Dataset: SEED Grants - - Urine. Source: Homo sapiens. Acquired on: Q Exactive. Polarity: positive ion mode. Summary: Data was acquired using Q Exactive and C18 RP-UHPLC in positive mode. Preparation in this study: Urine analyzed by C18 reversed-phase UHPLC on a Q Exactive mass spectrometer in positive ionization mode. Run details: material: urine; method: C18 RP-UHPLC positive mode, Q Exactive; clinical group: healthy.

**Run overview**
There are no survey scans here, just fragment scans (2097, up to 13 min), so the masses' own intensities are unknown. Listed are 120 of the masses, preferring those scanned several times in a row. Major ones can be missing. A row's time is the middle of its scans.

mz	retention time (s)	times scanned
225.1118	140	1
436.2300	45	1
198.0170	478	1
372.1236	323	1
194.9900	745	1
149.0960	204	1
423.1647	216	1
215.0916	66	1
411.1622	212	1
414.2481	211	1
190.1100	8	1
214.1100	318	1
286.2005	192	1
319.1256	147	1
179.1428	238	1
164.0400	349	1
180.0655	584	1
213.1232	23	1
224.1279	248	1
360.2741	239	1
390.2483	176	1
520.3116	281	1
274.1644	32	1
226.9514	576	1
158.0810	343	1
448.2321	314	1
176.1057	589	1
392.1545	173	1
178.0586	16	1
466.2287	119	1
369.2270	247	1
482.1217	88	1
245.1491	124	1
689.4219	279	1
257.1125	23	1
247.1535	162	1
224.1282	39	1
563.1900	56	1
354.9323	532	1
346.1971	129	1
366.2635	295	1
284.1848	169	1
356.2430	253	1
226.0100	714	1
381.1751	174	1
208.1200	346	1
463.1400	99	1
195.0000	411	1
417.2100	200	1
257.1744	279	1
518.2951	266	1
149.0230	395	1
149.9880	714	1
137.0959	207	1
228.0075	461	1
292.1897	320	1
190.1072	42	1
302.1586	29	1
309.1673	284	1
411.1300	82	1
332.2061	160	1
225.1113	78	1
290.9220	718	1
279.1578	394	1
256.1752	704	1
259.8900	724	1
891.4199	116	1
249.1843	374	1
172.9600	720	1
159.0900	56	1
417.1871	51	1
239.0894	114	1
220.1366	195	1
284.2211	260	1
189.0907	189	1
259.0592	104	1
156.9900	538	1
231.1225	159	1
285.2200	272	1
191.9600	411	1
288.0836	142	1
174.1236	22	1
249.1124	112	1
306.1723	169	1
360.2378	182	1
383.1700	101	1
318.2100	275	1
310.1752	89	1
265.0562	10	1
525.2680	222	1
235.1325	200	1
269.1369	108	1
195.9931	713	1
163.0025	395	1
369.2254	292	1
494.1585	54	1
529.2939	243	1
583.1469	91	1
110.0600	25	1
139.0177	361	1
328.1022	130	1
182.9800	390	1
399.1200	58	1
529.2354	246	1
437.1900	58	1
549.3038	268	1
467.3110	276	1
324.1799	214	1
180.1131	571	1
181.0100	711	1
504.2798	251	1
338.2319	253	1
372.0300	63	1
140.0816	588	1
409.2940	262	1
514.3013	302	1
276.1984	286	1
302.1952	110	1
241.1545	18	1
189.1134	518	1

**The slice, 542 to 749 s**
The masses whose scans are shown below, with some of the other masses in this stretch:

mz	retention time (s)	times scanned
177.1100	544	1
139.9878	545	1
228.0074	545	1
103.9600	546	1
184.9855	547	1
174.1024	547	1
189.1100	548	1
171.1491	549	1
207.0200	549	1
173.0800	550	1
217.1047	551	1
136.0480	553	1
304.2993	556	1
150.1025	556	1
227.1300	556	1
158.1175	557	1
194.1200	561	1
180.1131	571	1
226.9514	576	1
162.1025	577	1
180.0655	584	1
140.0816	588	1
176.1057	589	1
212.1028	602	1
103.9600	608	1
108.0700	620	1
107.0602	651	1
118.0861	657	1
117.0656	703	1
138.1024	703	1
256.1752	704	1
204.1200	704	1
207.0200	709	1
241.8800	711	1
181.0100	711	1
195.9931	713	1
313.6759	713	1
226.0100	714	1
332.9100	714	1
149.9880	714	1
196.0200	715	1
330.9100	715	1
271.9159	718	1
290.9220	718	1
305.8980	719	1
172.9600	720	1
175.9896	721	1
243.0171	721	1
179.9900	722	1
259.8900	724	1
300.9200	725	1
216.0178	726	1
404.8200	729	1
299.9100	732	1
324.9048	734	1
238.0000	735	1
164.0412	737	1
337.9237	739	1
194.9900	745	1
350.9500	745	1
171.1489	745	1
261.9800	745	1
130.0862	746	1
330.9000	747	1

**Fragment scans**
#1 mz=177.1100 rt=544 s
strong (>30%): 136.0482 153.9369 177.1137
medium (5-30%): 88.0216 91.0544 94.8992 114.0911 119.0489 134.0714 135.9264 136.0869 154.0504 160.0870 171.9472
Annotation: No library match. No formula scored well.

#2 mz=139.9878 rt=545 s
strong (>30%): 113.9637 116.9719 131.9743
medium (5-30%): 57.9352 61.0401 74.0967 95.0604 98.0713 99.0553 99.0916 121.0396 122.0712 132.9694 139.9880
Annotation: Reads as inorganic or metal-containing ion. This scan alone may not settle the call. Estimated probability 0.78.

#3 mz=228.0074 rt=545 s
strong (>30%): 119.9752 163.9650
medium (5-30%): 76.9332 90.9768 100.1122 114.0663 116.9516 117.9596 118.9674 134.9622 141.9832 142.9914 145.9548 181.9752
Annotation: Reads as inorganic or metal-containing ion. Estimated probability 0.80.

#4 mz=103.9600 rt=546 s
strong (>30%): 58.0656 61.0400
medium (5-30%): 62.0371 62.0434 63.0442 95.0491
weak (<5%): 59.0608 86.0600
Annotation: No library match. No formula scored well.

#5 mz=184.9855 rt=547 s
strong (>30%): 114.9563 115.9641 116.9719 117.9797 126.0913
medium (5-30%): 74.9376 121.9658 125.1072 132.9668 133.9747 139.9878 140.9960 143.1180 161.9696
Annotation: Reads as inorganic or metal-containing ion. Estimated probability 0.80.

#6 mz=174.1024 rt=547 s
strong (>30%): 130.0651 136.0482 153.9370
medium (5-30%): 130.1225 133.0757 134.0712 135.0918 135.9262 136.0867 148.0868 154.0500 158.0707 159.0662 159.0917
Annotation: Best ion formula, uncertain: C10H12N3+. The call may need more than this one scan. Some main peaks are unassigned, so the spectrum may be mixed.

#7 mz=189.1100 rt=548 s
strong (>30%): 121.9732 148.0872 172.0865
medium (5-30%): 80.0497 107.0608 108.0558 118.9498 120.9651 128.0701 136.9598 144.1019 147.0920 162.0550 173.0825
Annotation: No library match. No formula scored well. Small ions: 144.1019 C7H14NO2+, 107.0608 C6H7N2+, 80.0497 C5H6N+.

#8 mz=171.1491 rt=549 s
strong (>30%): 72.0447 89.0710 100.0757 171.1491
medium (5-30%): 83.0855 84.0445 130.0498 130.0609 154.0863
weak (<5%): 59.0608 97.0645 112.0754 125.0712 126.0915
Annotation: [M+H]+ of C9H18N2O; a weak lead is 3-Cyclohexyl-1,1-dimethylurea, CN(C)C(=O)NC1CCCCC1 or something close to it. Estimated probability 0.56.
Peak assignments: 59.0608 C2H7N2+; 72.0447 C3H6NO+ loss of C6H13N; 83.0855 C6H11+ loss of C3H8N2O; 84.0445 C4H6NO+ loss of C5H13N; 89.0710 C3H9N2O+ loss of C6H10; 97.0645 C6H9O+ loss of C3H10N2; 100.0757 C5H10NO+ loss of C4H9N; 112.0754 C6H10NO+ loss of C3H9N; 126.0915 C7H12NO+ loss of C2H7N; 171.1491 C9H19N2O+ precursor
Chance of each structure for C9H18N2O [M+H]+: 0.44 3-Cyclohexyl-1,1-dimethylurea, CN(C)C(=O)NC1CCCCC1; 0.56 not listed

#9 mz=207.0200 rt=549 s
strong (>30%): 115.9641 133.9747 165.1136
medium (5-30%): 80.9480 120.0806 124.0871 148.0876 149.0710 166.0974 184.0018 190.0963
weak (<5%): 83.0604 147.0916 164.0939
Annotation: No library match. No formula scored well.

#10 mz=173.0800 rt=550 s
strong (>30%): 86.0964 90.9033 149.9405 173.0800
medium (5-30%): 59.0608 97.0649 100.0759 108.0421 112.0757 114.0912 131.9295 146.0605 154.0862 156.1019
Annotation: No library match. No formula scored well. Small ions: 112.0757 C6H10NO+, 100.0759 C5H10NO+, 97.0649 C6H9O+.

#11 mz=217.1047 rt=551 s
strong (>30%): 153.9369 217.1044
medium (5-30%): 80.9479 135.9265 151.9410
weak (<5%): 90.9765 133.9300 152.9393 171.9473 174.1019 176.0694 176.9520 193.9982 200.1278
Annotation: Reads as inorganic or metal-containing ion. Estimated probability 0.80.

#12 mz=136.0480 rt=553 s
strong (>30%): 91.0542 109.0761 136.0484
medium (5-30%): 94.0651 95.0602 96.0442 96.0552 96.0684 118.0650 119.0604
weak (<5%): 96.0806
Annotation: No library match. No formula scored well. Small ions: 96.0552 C4H6N3+.

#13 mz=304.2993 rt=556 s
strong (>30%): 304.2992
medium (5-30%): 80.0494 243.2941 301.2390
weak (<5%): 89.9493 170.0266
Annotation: Ion formula C21H38N+; adduct and structure open.

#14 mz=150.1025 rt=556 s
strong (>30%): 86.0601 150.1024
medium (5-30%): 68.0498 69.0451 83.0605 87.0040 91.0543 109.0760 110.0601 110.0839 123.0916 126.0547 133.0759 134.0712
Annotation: Ion formula C8H12N3+; adduct and structure open. Estimated probability 0.99.
Peak assignments: 68.0498 C4H6N+ loss of C4H6N2; 69.0451 C3H5N2+ loss of C5H7N; 83.0605 C4H7N2+ loss of C4H5N; 91.0543 C7H7+ loss of CH5N3; 109.0760 C6H9N2+ loss of C2H3N; 123.0916 C7H11N2+ loss of HCN; 133.0759 C8H9N2+ loss of NH3; 134.0712 C7H8N3+ loss of CH4; 150.1024 C8H12N3+ precursor

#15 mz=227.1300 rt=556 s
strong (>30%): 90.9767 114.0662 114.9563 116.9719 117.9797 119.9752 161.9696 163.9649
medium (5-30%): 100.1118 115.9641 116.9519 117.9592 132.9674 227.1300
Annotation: The ion at 114.0662 would be the monomer if this is a proton-bound dimer. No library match. No formula scored well. Small ions: 100.1118 C6H14N+.

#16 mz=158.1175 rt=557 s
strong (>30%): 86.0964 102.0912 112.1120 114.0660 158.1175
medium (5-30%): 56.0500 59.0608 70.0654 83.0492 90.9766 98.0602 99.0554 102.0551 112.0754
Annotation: Ion C8H16NO2+, likely [M+H]+ of C8H15NO2; structure open. Estimated probability 0.89.
Peak assignments: 56.0500 C3H6N+; 70.0654 C4H8N+ loss of C4H8O2; 83.0492 C5H7O+ loss of C3H9NO; 86.0964 C5H12N+ loss of C3H4O2; 98.0602 C5H8NO+ loss of C3H8O; 102.0551 C4H8NO2+ loss of C4H8; 102.0912 C5H12NO+ loss of C3H4O; 112.0754 C6H10NO+ loss of C2H6O; 112.1120 C7H14N+ loss of CH2O2; 158.1175 C8H16NO2+ precursor

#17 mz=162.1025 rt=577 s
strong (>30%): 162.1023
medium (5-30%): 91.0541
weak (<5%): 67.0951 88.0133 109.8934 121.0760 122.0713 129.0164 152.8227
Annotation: Best ion formula, uncertain: C9H12N3+. Estimated probability 0.89.
Peak assignments: 91.0541 C7H7+ loss of C2H5N3; 121.0760 C7H9N2+ loss of C2H3N; 122.0713 C6H8N3+ loss of C3H4; 162.1023 C9H12N3+ precursor

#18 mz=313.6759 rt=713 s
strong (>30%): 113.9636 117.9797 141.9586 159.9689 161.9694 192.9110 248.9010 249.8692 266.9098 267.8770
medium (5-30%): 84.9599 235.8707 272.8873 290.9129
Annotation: Reads as inorganic or metal-containing ion. Estimated probability 0.80.

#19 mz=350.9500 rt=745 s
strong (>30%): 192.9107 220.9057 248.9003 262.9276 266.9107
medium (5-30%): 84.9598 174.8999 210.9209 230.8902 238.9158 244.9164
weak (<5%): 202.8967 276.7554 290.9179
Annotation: Reads as inorganic or metal-containing ion. Estimated probability 0.80.

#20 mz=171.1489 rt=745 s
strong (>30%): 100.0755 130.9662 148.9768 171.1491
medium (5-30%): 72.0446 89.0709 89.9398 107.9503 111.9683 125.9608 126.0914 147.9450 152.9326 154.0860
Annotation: Best ion formula, uncertain: C9H19N2O+. This scan alone may not settle the call. Some main peaks are unassigned, so the spectrum may be mixed.

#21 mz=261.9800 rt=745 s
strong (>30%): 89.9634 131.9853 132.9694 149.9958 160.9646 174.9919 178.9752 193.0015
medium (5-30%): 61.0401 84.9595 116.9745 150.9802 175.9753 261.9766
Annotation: Reads as inorganic or metal-containing ion. Estimated probability 0.80.

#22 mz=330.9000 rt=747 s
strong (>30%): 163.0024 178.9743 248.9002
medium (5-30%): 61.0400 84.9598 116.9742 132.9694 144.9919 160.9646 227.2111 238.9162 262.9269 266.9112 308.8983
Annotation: Reads as inorganic or metal-containing ion. Estimated probability 0.65.

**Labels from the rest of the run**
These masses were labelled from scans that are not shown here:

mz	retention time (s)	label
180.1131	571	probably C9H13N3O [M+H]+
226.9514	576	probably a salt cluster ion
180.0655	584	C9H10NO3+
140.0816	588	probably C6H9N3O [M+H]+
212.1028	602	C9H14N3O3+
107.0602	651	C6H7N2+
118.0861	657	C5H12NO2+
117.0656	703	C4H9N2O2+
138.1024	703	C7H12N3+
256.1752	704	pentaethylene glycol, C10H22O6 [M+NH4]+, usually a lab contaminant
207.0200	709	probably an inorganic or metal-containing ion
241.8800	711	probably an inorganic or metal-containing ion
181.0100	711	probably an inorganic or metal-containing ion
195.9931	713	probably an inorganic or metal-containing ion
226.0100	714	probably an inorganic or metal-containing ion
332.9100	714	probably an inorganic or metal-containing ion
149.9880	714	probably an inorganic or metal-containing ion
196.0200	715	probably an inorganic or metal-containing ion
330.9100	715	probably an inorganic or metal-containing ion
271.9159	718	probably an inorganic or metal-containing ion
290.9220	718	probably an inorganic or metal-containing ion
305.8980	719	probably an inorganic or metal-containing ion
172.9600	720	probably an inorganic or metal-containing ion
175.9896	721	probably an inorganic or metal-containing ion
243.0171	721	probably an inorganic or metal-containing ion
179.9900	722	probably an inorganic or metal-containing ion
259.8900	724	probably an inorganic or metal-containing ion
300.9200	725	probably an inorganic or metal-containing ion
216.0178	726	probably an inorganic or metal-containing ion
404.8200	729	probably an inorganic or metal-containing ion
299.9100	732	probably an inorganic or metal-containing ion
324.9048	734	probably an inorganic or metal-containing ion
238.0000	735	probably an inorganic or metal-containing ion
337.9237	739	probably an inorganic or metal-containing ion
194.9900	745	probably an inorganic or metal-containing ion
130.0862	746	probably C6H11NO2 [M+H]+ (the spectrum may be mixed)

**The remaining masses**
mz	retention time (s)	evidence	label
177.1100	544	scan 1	unlabelled
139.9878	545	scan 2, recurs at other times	probably an inorganic or metal-containing ion (perhaps background, or a peak's tail)
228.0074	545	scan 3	probably an inorganic or metal-containing ion
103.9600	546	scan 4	unlabelled
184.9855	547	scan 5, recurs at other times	probably an inorganic or metal-containing ion (perhaps background, or a peak's tail)
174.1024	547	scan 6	tentatively C10H12N3+ (the spectrum may be mixed)
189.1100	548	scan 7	unlabelled
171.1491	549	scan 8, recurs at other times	tentatively 3-Cyclohexyl-1,1-dimethylurea or an isomer, C9H18N2O [M+H]+ (perhaps background, or a peak's tail)
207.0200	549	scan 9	unlabelled
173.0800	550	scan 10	unlabelled
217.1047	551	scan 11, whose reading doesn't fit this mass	unlabelled
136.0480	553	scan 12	unlabelled
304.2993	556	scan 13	probably C21H38N+
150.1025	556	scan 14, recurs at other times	C8H12N3+ (perhaps background, or a peak's tail)
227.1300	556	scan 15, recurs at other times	unlabelled (perhaps background, or a peak's tail)
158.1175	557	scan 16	probably C8H15NO2 [M+H]+
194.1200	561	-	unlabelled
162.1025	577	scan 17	tentatively C9H12N3+
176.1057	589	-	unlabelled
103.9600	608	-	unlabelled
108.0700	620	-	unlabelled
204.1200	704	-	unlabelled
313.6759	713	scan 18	probably an inorganic or metal-containing ion
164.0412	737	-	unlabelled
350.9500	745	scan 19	probably an inorganic or metal-containing ion
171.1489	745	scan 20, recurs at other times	tentatively C9H19N2O+ (the spectrum may be mixed) (perhaps background, or a peak's tail)
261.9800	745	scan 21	probably an inorganic or metal-containing ion
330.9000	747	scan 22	probably an inorganic or metal-containing ion